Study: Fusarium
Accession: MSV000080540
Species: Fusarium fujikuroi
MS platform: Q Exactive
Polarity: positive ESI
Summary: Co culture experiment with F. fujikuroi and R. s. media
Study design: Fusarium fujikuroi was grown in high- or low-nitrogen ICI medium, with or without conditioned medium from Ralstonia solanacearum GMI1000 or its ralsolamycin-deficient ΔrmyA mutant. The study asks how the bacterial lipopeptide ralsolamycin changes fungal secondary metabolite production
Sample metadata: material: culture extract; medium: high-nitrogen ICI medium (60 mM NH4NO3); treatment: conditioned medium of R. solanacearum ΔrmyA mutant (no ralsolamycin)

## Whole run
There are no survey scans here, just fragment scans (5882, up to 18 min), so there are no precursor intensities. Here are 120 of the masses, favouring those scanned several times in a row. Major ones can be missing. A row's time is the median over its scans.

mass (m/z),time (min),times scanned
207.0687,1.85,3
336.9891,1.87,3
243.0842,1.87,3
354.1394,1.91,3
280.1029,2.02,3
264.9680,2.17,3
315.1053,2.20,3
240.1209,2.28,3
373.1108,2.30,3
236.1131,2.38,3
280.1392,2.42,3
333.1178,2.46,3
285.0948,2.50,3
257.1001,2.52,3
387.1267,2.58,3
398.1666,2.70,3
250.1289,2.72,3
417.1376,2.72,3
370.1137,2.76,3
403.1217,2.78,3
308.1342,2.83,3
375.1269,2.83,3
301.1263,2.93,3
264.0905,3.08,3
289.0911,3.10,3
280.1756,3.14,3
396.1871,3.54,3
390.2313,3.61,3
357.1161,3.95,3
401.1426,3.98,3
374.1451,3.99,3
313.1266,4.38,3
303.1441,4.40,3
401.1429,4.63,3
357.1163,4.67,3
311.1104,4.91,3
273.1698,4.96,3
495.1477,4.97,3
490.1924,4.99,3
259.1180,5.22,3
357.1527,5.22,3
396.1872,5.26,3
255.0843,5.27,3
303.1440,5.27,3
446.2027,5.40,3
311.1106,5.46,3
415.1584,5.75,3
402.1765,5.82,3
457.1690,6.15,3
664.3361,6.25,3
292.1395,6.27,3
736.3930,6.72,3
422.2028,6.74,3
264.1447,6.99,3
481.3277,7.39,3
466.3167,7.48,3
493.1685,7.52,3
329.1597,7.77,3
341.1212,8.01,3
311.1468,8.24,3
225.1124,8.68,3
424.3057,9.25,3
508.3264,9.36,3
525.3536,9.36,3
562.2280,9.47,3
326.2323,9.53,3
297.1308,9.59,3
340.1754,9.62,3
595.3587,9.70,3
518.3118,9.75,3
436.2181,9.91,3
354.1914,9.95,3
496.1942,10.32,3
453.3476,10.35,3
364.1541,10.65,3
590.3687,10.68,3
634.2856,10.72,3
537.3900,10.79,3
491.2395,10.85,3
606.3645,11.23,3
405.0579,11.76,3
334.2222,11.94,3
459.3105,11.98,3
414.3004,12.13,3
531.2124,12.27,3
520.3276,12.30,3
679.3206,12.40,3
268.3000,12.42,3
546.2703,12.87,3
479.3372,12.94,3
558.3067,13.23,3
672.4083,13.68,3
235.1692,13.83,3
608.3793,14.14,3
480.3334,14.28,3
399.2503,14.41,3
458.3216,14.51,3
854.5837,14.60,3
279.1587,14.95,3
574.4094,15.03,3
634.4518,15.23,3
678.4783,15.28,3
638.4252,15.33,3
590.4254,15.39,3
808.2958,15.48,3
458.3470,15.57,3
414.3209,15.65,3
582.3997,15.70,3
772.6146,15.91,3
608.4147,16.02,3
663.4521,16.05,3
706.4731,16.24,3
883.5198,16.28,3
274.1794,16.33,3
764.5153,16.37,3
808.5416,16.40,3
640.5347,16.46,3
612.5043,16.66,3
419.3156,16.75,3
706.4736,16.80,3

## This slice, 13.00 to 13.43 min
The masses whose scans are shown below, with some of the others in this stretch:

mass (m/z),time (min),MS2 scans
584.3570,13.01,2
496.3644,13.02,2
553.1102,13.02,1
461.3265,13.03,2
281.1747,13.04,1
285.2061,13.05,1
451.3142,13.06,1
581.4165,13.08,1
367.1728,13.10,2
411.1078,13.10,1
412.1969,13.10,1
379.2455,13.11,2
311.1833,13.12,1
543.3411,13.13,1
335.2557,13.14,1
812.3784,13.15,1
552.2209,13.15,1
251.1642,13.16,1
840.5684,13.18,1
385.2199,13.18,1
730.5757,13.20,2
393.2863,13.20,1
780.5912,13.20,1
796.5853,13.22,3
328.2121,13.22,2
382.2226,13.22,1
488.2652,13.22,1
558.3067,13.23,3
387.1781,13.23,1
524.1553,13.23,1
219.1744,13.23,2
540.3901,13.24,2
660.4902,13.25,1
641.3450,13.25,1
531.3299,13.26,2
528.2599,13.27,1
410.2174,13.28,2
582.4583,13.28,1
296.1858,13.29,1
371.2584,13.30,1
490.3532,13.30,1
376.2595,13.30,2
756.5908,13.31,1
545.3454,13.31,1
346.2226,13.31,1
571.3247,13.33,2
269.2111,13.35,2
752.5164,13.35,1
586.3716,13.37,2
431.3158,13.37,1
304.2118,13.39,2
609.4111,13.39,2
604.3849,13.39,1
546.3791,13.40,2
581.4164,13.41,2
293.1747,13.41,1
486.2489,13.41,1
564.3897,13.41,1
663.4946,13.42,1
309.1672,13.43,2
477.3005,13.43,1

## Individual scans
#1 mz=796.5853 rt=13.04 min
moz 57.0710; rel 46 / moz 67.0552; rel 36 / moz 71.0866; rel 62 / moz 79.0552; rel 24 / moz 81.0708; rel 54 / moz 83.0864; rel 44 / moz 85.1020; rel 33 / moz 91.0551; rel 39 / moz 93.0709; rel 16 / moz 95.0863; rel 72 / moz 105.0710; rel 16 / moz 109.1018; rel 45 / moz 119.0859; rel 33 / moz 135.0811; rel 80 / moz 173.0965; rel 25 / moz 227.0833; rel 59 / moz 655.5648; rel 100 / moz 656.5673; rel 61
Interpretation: Lipid: PE 40:4 (C45H82NO8P, [M+H]+). Sum composition; the individual chains are not resolved.
Peak assignments:
  655.5648 C43H75O4+ (loss of C2H8NO4P)
  227.0833 C11H16O3P+
  173.0965 C12H13O+
  135.0811 C9H11O+
  119.0859 C9H11+
  109.1018 C8H13+
  105.0710 C8H9+
  95.0863 C7H11+
  93.0709 C7H9+
  91.0551 C7H7+
  85.1020 C6H13+
  83.0864 C6H11+
  81.0708 C6H9+
  79.0552 C6H7+
  71.0866 C5H11+
  67.0552 C5H7+
  57.0710 C4H9+

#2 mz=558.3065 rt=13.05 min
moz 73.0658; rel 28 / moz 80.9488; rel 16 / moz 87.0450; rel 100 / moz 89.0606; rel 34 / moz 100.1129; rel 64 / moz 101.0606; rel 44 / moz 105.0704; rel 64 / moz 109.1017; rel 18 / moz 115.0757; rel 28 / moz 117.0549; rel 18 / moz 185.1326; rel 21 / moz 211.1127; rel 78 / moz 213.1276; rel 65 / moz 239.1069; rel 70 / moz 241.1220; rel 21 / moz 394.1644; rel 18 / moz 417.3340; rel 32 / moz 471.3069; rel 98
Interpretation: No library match. No formula scored well. By mass alone: 117.0549 C5H9O3+, 109.1017 C8H13+, 105.0704 C8H9+, 101.0606 C5H9O2+, 100.1129 C6H14N+, 89.0606 C4H9O2+, 87.0450 C4H7O2+, 73.0658 C4H9O+. Commonly read as 89.0606 (polyethylene glycol unit), though other structures fit.

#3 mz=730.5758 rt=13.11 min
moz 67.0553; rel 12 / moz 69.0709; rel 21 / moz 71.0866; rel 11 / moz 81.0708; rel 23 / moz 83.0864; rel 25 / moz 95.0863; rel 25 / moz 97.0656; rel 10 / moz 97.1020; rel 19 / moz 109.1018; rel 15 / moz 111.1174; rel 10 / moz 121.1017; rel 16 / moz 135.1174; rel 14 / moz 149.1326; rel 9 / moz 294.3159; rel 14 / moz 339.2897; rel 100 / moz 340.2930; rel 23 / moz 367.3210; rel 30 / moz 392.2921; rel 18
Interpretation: Ion formula C41H81NO7P+; adduct and structure open. Likely class: Glycerophospholipids.
Peak assignments:
  392.2921 C20H43NO4P+
  367.3210 C23H43O3+
  339.2897 C21H39O3+
  294.3159 C20H40N+
  149.1326 C11H17+
  135.1174 C10H15+
  121.1017 C9H13+
  111.1174 C8H15+
  109.1018 C8H13+
  97.1020 C7H13+
  97.0656 C6H9O+
  95.0863 C7H11+
  83.0864 C6H11+
  81.0708 C6H9+
  71.0866 C5H11+
  69.0709 C5H9+
  67.0553 C5H7+

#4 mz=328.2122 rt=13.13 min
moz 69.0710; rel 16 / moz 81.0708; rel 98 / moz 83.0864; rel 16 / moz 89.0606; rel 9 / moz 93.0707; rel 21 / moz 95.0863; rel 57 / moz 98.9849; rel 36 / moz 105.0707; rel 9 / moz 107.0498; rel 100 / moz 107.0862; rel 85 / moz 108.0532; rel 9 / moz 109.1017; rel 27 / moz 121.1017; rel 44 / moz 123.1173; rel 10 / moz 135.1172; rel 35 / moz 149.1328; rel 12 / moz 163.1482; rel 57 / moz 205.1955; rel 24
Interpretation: Ion formula C17H30NO5+; adduct and structure open.
Peak assignments:
  205.1955 C15H25+ (loss of C2H5NO5)
  163.1482 C12H19+ (loss of C5H11NO5)
  149.1328 C11H17+ (loss of C6H13NO5)
  135.1172 C10H15+ (loss of C7H15NO5)
  123.1173 C9H15+
  121.1017 C9H13+
  109.1017 C8H13+
  107.0862 C8H11+
  107.0498 C7H7O+
  105.0707 C8H9+
  95.0863 C7H11+
  93.0707 C7H9+
  83.0864 C6H11+
  81.0708 C6H9+
  69.0710 C5H9+

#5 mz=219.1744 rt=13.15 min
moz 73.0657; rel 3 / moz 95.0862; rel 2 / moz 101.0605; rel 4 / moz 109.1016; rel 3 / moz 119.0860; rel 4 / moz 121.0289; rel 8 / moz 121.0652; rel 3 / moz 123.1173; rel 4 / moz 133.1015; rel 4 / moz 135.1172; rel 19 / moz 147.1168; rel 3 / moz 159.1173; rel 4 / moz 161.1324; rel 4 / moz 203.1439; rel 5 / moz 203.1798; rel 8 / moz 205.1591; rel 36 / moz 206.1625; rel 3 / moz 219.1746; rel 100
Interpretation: Ion formula C15H23O+; adduct and structure open.
Peak assignments:
  219.1746 C15H23O+ precursor
  205.1591 C14H21O+ (loss of CH2)
  203.1439 C14H19O+ (loss of CH4)
  161.1324 C12H17+ (loss of C3H6O)
  159.1173 C12H15+ (loss of C3H8O)
  147.1168 C11H15+ (loss of C4H8O)
  135.1172 C10H15+ (loss of C5H8O)
  133.1015 C10H13+ (loss of C5H10O)
  123.1173 C9H15+ (loss of C6H8O)
  121.0652 C8H9O+ (loss of C7H14)
  119.0860 C9H11+ (loss of C6H12O)
  109.1016 C8H13+ (loss of C7H10O)
  95.0862 C7H11+ (loss of C8H12O)
  73.0657 C4H9O+ (loss of C11H14)
Candidates for C15H24O2 [M+H-H2O]+, with the chance of each:
  12% 2,6-di-tert-butyl-4-methoxyphenol, COc1cc(C(C)(C)C)c(O)c(C(C)(C)C)c1
  10% 3,5-Di-tert-butyl-4-hydroxybenzyl alcohol, CC(C)(C)c1cc(CO)cc(C(C)(C)C)c1O
  78% other

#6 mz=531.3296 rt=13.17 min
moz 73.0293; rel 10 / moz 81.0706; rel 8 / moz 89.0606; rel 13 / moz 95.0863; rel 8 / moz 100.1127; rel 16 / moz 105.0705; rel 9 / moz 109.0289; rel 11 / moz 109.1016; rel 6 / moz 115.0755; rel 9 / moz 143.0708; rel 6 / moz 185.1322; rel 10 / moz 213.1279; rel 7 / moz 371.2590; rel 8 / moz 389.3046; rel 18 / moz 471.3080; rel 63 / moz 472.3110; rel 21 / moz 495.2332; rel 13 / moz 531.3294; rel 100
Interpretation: C29H48NaO7+; most likely C29H48O7 as [M+Na]+. No structure assigned.
Peak assignments:
  531.3294 C29H48NaO7+ precursor
  471.3080 C27H44NaO5+ (loss of C2H4O2)
  213.1279 C15H17O+
  185.1322 C14H17+
  115.0755 C6H11O2+
  109.1016 C8H13+
  109.0289 C6H5O2+
  105.0705 C8H9+
  95.0863 C7H11+
  81.0706 C6H9+
  73.0293 C3H5O2+

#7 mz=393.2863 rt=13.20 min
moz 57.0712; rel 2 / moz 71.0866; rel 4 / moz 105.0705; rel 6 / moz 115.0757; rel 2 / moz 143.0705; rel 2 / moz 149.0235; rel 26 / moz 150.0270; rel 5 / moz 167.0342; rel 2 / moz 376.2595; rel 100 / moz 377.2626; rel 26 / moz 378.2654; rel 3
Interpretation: Tentative composition C21H37N4O3+.
Peak assignments:
  376.2595 C21H34N3O3+ (loss of NH3)
  149.0235 C8H5O3+
  105.0705 C8H9+
Candidates for C21H33N3O3 [M+NH4]+, with the chance of each:
  25% CC(C)(C)C(=O)Nc1cc(NC(=O)C(C)(C)C)cc(NC(=O)C(C)(C)C)c1
  75% other

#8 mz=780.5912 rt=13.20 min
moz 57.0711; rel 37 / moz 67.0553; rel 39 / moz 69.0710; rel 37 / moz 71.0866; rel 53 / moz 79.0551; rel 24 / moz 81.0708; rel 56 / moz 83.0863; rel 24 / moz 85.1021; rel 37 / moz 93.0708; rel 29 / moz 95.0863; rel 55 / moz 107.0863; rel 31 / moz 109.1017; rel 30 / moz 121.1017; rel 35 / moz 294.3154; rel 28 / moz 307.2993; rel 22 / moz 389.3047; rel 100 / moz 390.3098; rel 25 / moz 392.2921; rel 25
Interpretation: Ion formula C45H83NO7P+; adduct and structure open. Likely class: Glycerophospholipids.
Peak assignments:
  392.2921 C20H43NO4P+
  389.3047 C25H41O3+
  307.2993 C21H39O+
  294.3154 C20H40N+
  121.1017 C9H13+
  109.1017 C8H13+
  107.0863 C8H11+
  95.0863 C7H11+
  93.0708 C7H9+
  85.1021 C6H13+
  83.0863 C6H11+
  81.0708 C6H9+
  79.0551 C6H7+
  71.0866 C5H11+
  69.0710 C5H9+
  67.0553 C5H7+
  57.0711 C4H9+

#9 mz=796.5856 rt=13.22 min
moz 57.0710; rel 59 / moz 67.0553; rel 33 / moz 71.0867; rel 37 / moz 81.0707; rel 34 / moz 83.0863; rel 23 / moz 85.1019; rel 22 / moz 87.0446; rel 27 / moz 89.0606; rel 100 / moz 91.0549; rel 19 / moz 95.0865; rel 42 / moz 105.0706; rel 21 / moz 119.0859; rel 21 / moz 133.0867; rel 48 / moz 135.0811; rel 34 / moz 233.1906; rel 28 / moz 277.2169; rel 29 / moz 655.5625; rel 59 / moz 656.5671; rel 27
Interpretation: Fragments are those of a phosphatidylethanolamine. Mass fits PE 40:4, C45H82NO8P, as [M+H]+.
Peak assignments:
  277.2169 C18H29O2+
  233.1906 C16H25O+
  135.0811 C9H11O+
  119.0859 C9H11+
  105.0706 C8H9+
  95.0865 C7H11+
  91.0549 C7H7+
  87.0446 C4H7O2+
  85.1019 C6H13+
  83.0863 C6H11+
  81.0707 C6H9+
  71.0867 C5H11+
  67.0553 C5H7+
  57.0710 C4H9+

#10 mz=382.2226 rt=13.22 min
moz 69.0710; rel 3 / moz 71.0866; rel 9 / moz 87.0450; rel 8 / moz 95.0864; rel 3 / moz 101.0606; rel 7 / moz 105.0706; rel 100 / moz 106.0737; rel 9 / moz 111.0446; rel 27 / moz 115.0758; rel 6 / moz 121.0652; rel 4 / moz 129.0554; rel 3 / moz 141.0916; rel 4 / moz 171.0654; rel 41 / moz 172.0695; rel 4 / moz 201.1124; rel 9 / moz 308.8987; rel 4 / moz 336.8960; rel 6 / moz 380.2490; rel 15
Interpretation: C20H32NO6+; most likely C20H28O6 as [M+NH4]+. No structure assigned.
Peak assignments:
  201.1124 C10H17O4+ (loss of C10H15NO2)
  171.0654 C8H11O4+
  115.0758 C6H11O2+
  111.0446 C6H7O2+
  105.0706 C8H9+
  101.0606 C5H9O2+
  87.0450 C4H7O2+
  71.0866 C5H11+

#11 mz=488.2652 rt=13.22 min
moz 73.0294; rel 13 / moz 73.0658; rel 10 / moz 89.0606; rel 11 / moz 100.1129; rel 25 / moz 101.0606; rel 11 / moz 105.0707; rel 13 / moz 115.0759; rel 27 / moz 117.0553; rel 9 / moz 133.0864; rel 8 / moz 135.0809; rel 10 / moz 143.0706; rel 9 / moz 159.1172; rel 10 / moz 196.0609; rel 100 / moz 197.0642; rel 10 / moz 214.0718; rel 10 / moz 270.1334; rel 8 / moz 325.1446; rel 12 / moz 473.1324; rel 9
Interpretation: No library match. Ranked ion formulas (unconfirmed): C27H38NO7+ 0.57. If C27H38NO7+: assigned product ions: 325.1446 C20H21O4+, 270.1334 C13H20NO5+, 214.0718 C9H12NO5+, 196.0609 C9H10NO4+, 159.1172 C12H15+, 135.0809 C9H11O+, 117.0553 C5H9O3+, 115.0759 C6H11O2+, 105.0707 C8H9+, 101.0606 C5H9O2+, 73.0658 C4H9O+, 73.0294 C3H5O2+.

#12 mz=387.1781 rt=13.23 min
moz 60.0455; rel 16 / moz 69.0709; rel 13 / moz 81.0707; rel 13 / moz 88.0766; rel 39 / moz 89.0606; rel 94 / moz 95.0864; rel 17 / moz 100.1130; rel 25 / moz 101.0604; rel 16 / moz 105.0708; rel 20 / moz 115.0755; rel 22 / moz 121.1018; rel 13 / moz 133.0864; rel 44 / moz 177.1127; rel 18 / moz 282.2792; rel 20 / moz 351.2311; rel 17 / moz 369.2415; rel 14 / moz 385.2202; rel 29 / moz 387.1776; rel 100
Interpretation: Comes out with scan 10, and the two masses fit one molecule, C20H28O6, as [M+NH4]+ there and [M+Na]+ here. That would make the ion C20H28NaO6+.
Peak assignments:
  387.1776 C20H28NaO6+ precursor
  177.1127 C8H17O4+
  133.0864 C6H13O3+
  121.1018 C9H13+
  115.0755 C6H11O2+
  105.0708 C8H9+
  101.0604 C5H9O2+
  95.0864 C7H11+
  89.0606 C4H9O2+
  81.0707 C6H9+
  69.0709 C5H9+

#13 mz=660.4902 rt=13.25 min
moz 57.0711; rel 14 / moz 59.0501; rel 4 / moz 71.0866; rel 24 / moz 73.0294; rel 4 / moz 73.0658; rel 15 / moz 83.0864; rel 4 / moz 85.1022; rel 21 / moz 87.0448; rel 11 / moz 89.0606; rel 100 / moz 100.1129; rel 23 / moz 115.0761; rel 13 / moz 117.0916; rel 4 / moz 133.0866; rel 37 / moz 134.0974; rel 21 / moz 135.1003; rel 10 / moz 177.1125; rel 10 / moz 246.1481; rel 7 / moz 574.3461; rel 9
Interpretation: Ion formula C32H70NO12+; adduct and structure open. Likely class: Organooxygen compounds.
Peak assignments:
  177.1125 C8H17O4+
  133.0866 C6H13O3+
  117.0916 C6H13O2+
  115.0761 C6H11O2+
  89.0606 C4H9O2+
  87.0448 C4H7O2+
  85.1022 C6H13+
  83.0864 C6H11+
  73.0658 C4H9O+
  73.0294 C3H5O2+
  71.0866 C5H11+
  59.0501 C3H7O+
  57.0711 C4H9+

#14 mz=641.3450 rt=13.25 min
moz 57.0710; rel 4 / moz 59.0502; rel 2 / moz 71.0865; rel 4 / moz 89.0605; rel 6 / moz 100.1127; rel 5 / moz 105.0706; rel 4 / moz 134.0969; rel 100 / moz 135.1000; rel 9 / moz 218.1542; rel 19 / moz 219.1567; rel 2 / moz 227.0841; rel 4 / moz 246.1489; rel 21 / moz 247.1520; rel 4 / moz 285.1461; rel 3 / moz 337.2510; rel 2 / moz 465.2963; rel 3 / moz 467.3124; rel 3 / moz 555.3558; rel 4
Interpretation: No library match. No formula scored well. By mass alone: 134.0969 C9H12N+, 89.0605 C4H9O2+.

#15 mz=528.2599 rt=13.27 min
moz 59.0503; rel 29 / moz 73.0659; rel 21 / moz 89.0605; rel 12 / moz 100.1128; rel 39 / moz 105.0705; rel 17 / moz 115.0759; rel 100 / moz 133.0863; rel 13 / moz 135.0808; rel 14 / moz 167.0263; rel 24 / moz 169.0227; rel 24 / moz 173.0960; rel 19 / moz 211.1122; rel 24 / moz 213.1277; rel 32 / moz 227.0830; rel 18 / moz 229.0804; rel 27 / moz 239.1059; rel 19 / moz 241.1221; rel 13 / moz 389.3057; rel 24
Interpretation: Tentative composition C29H38NO8+. This ion alone may not settle the call.
Peak assignments:
  241.1221 C16H17O2+
  213.1277 C15H17O+
  211.1122 C15H15O+
  173.0960 C12H13O+
  135.0808 C9H11O+
  115.0759 C6H11O2+
  105.0705 C8H9+
  100.1128 C6H14N+
  73.0659 C4H9O+
  59.0503 C3H7O+

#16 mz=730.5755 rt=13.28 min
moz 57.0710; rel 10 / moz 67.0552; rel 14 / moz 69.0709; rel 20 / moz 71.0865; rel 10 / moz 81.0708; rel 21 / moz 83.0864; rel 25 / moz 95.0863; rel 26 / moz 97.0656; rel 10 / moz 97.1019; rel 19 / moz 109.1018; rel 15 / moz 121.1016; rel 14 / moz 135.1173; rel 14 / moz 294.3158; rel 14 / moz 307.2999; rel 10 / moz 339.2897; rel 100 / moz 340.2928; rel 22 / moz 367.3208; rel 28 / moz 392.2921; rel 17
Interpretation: Ion formula C41H81NO7P+; adduct and structure open. Likely class: Glycerophospholipids.
Peak assignments:
  392.2921 C20H43NO4P+
  367.3208 C23H43O3+
  339.2897 C21H39O3+
  307.2999 C21H39O+
  294.3158 C20H40N+
  135.1173 C10H15+
  121.1016 C9H13+
  109.1018 C8H13+
  97.1019 C7H13+
  97.0656 C6H9O+
  95.0863 C7H11+
  83.0864 C6H11+
  81.0708 C6H9+
  71.0865 C5H11+
  69.0709 C5H9+
  67.0552 C5H7+
  57.0710 C4H9+

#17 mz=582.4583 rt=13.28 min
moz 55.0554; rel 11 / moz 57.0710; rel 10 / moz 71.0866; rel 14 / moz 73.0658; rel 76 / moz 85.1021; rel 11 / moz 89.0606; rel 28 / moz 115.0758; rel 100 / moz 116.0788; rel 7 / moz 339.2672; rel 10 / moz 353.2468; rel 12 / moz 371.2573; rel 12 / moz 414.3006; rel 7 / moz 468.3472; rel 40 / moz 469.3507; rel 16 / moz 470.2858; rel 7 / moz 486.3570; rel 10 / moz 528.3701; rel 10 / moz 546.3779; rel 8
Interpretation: C30H64NO9+; most likely C30H60O9 as [M+NH4]+. No structure assigned.
Peak assignments:
  468.3472 C27H48O6+•
  115.0758 C6H11O2+
  89.0606 C4H9O2+
  85.1021 C6H13+
  73.0658 C4H9O+
  71.0866 C5H11+
  57.0710 C4H9+
  55.0554 C4H7+

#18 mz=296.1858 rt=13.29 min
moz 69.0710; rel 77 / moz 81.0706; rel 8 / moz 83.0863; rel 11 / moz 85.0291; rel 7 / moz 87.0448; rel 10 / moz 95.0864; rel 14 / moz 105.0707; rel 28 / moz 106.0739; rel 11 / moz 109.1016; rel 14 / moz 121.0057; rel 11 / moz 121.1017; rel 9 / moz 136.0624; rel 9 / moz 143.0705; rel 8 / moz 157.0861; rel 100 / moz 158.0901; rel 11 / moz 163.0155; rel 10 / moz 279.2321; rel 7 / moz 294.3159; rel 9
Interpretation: C16H26NO4+; most likely C16H22O4 as [M+NH4]+. No structure assigned.
Peak assignments:
  157.0861 C8H13O3+ (loss of C8H13NO)
  121.1017 C9H13+ (loss of C7H13NO4)
  109.1016 C8H13+ (loss of C8H13NO4)
  105.0707 C8H9+ (loss of C8H17NO4)
  95.0864 C7H11+
  87.0448 C4H7O2+
  85.0291 C4H5O2+
  83.0863 C6H11+
  81.0706 C6H9+
  69.0710 C5H9+

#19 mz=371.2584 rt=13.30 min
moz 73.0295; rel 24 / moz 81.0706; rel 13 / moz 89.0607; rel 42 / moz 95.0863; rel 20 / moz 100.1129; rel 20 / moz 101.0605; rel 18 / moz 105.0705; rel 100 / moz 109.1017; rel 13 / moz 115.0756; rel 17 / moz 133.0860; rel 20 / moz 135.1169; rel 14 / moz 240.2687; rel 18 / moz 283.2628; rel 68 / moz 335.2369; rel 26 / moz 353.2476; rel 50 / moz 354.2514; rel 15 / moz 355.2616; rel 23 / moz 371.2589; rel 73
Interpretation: Ion formula C24H35O3+; adduct and structure open. May be an in-source fragment.
Peak assignments:
  371.2589 C24H35O3+ precursor
  353.2476 C24H33O2+ (loss of H2O)
  335.2369 C24H31O+ (loss of 2 H2O)
  135.1169 C10H15+
  115.0756 C6H11O2+
  109.1017 C8H13+
  105.0705 C8H9+
  101.0605 C5H9O2+
  95.0863 C7H11+
  81.0706 C6H9+
  73.0295 C3H5O2+

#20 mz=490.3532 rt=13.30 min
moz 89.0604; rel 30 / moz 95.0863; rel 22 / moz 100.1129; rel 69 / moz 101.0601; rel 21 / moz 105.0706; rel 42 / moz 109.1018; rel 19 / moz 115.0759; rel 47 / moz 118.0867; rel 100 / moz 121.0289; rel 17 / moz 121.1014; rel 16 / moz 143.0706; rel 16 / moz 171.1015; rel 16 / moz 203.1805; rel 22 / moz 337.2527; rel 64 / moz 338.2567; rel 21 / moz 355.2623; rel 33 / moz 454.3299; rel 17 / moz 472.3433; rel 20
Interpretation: Tentative composition C29H48NO5+. Likely class: Steroids and steroid derivatives.
Peak assignments:
  472.3433 C29H46NO4+ (loss of H2O)
  355.2623 C24H35O2+ (loss of C5H13NO3)
  203.1805 C15H23+
  171.1015 C9H15O3+
  121.1014 C9H13+
  121.0289 C7H5O2+
  118.0867 C5H12NO2+
  115.0759 C6H11O2+
  109.1018 C8H13+
  105.0706 C8H9+
  101.0601 C5H9O2+
  100.1129 C6H14N+
  95.0863 C7H11+

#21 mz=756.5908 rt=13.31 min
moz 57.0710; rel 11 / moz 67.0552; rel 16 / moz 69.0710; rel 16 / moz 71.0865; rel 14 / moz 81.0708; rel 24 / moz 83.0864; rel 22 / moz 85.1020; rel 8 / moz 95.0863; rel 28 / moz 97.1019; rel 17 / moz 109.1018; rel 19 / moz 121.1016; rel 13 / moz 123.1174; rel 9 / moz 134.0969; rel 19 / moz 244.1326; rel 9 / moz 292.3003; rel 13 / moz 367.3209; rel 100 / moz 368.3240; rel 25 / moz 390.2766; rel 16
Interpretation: C43H83NO7P+; most likely C43H82NO7P as [M+H]+. No structure assigned. Likely class: Glycerophospholipids.
Peak assignments:
  390.2766 C20H41NO4P+
  367.3209 C23H43O3+
  292.3003 C20H38N+
  134.0969 C9H12N+
  123.1174 C9H15+
  121.1016 C9H13+
  109.1018 C8H13+
  97.1019 C7H13+
  95.0863 C7H11+
  85.1020 C6H13+
  83.0864 C6H11+
  81.0708 C6H9+
  71.0865 C5H11+
  69.0710 C5H9+
  67.0552 C5H7+
  57.0710 C4H9+

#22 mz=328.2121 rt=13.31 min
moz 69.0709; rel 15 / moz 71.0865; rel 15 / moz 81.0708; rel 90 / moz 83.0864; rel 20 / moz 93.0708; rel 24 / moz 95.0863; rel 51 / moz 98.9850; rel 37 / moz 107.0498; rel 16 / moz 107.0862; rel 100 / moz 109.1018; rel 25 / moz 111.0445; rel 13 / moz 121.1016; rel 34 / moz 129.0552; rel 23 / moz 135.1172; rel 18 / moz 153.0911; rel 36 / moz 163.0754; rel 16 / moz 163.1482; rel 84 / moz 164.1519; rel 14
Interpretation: Ion formula C17H30NO5+; adduct and structure open.
Peak assignments:
  163.1482 C12H19+ (loss of C5H11NO5)
  163.0754 C10H11O2+
  153.0911 C9H13O2+ (loss of C8H17NO3)
  135.1172 C10H15+ (loss of C7H15NO5)
  129.0552 C6H9O3+ (loss of C11H21NO2)
  121.1016 C9H13+
  111.0445 C6H7O2+
  109.1018 C8H13+
  107.0862 C8H11+
  107.0498 C7H7O+
  95.0863 C7H11+
  93.0708 C7H9+
  83.0864 C6H11+
  81.0708 C6H9+
  71.0865 C5H11+
  69.0709 C5H9+

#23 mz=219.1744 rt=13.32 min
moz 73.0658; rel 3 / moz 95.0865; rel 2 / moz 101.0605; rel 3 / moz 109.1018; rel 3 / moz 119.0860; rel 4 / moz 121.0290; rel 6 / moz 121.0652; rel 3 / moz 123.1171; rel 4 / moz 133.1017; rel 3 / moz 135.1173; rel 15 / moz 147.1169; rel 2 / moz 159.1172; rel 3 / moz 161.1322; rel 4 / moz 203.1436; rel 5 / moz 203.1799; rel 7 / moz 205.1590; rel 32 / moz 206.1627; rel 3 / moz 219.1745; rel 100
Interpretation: Ion formula C15H23O+; adduct and structure open.
Peak assignments:
  219.1745 C15H23O+ precursor
  205.1590 C14H21O+ (loss of CH2)
  203.1436 C14H19O+ (loss of CH4)
  161.1322 C12H17+ (loss of C3H6O)
  159.1172 C12H15+ (loss of C3H8O)
  147.1169 C11H15+ (loss of C4H8O)
  135.1173 C10H15+ (loss of C5H8O)
  133.1017 C10H13+ (loss of C5H10O)
  123.1171 C9H15+ (loss of C6H8O)
  121.0652 C8H9O+ (loss of C7H14)
  119.0860 C9H11+ (loss of C6H12O)
  109.1018 C8H13+ (loss of C7H10O)
  95.0865 C7H11+ (loss of C8H12O)
  73.0658 C4H9O+ (loss of C11H14)
Candidates for C15H24O2 [M+H-H2O]+, with the chance of each:
  12% 2,6-di-tert-butyl-4-methoxyphenol, COc1cc(C(C)(C)C)c(O)c(C(C)(C)C)c1
  10% 3,5-Di-tert-butyl-4-hydroxybenzyl alcohol, CC(C)(C)c1cc(CO)cc(C(C)(C)C)c1O
  78% other

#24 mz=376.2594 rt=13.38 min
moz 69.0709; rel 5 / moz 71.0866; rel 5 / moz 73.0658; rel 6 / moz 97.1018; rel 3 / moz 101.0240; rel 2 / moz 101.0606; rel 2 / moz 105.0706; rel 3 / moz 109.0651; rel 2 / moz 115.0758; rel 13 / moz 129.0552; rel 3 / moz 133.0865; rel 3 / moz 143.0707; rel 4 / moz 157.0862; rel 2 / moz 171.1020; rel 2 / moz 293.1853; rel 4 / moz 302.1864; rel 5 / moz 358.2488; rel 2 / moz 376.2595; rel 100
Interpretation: Tentative composition C21H34N3O3+.
Peak assignments:
  376.2595 C21H34N3O3+ precursor
  358.2488 C21H32N3O2+ (loss of H2O)
  302.1864 C17H24N3O2+ (loss of C4H10O)
  293.1853 C16H25N2O3+ (loss of C5H9N)
  171.1020 C9H15O3+
  157.0862 C8H13O3+
  129.0552 C6H9O3+
  115.0758 C6H11O2+
  109.0651 C7H9O+
  105.0706 C8H9+
  101.0606 C5H9O2+
  101.0240 C4H5O3+
  97.1018 C7H13+
  73.0658 C4H9O+
  71.0866 C5H11+
  69.0709 C5H9+

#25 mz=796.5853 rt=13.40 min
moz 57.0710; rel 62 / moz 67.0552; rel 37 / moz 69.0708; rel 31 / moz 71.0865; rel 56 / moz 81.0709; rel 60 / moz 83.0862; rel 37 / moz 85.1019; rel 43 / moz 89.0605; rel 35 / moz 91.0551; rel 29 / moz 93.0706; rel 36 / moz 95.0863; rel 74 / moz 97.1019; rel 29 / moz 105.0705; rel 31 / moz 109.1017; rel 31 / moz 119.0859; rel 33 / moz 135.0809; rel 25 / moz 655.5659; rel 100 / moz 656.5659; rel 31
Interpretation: Lipid: PE 40:4 (C45H82NO8P, [M+H]+).
Peak assignments:
  656.5659 C42H74NO4+ (loss of C3H9O4P)
  655.5659 C43H75O4+ (loss of C2H8NO4P)
  135.0809 C9H11O+
  119.0859 C9H11+
  109.1017 C8H13+
  105.0705 C8H9+
  97.1019 C7H13+
  95.0863 C7H11+
  93.0706 C7H9+
  91.0551 C7H7+
  85.1019 C6H13+
  83.0862 C6H11+
  81.0709 C6H9+
  71.0865 C5H11+
  69.0708 C5H9+
  67.0552 C5H7+
  57.0710 C4H9+

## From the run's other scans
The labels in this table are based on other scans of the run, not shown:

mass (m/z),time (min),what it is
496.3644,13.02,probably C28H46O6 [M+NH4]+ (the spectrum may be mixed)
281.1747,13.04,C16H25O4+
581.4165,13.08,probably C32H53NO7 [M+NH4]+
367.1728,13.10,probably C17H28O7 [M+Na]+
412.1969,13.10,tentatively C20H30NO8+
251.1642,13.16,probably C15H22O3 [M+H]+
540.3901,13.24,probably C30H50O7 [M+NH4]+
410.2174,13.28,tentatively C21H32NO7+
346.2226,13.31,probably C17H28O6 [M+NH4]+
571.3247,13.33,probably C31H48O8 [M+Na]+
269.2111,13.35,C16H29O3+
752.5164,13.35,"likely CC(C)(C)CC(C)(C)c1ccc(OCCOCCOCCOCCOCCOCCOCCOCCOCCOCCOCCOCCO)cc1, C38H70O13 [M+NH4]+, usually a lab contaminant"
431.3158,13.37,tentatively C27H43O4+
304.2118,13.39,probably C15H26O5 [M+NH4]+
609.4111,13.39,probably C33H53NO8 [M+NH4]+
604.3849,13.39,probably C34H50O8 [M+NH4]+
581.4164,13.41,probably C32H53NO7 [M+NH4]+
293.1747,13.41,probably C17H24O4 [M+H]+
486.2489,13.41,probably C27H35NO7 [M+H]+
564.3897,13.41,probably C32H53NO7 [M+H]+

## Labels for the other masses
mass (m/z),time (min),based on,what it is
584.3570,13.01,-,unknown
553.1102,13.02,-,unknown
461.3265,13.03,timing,probably [M+H-H2O]+ of the molecule that gives 496.3644 (C28H46O6)
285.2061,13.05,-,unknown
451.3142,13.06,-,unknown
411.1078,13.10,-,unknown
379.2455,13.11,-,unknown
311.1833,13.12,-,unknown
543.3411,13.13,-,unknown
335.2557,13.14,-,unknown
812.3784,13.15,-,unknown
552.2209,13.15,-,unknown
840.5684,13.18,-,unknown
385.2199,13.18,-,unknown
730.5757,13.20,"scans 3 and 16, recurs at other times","C41H81NO7P+ (perhaps background, or a peak's tail)"
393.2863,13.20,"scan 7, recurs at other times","tentatively C21H37N4O3+ (perhaps background, or a peak's tail)"
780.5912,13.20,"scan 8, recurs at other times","C45H83NO7P+ (perhaps background, or a peak's tail)"
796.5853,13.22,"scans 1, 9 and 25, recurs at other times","PE 40:4, C45H82NO8P [M+H]+ (perhaps background, or a peak's tail)"
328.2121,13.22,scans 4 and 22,C17H30NO5+
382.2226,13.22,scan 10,probably C20H28O6 [M+NH4]+
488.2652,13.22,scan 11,unknown
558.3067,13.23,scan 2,unknown
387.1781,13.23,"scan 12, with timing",probably [M+Na]+ of the molecule that gives 382.2226 (C20H28O6)
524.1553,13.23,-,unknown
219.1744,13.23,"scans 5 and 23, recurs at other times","C15H23O+ (perhaps background, or a peak's tail)"
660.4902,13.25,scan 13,C32H70NO12+
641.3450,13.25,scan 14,unknown
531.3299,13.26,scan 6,probably C29H48O7 [M+Na]+
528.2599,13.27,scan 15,tentatively C29H38NO8+
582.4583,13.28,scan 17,probably C30H60O9 [M+NH4]+
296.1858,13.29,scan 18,probably C16H22O4 [M+NH4]+
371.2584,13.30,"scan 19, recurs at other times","C24H35O3+ (perhaps background, or a peak's tail)"
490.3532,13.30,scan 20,tentatively C29H48NO5+
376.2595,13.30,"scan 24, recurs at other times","tentatively C21H34N3O3+ (perhaps background, or a peak's tail)"
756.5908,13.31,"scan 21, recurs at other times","probably C43H82NO7P [M+H]+ (perhaps background, or a peak's tail)"
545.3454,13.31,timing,probably [M+Na]+ of the molecule that gives 540.3901 (C30H50O7)
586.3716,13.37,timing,probably [M+Na]+ of the molecule that gives 564.3897 (C32H53NO7)
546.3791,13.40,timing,probably [M+H-H2O]+ of the molecule that gives 581.4164 (C32H53NO7)
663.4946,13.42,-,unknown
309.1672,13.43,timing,probably [M+Na]+ of the molecule that gives 304.2118 (C15H26O5)
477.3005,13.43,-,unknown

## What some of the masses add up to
- At 13.02 min, 2 masses probably come from one molecule, C28H46O6: 496.3644 [M+NH4]+ and 461.3265 [M+H-H2O]+.
- At 13.22 min, 2 masses probably come from one molecule, C20H28O6: 382.2226 [M+NH4]+ and 387.1781 [M+Na]+.
- At 13.24 min, 2 masses probably come from one molecule, C30H50O7: 540.3901 [M+NH4]+ and 545.3454 [M+Na]+.
- At 13.39 min, 2 masses probably come from one molecule, C15H26O5: 304.2118 [M+NH4]+ and 309.1672 [M+Na]+.
- At 13.41 min, 2 masses probably come from one molecule, C32H53NO7: 581.4164 [M+NH4]+ and 546.3791 [M+H-H2O]+.
- At 13.41 min, 2 masses probably come from one molecule, C32H53NO7: 564.3897 [M+H]+ and 586.3716 [M+Na]+.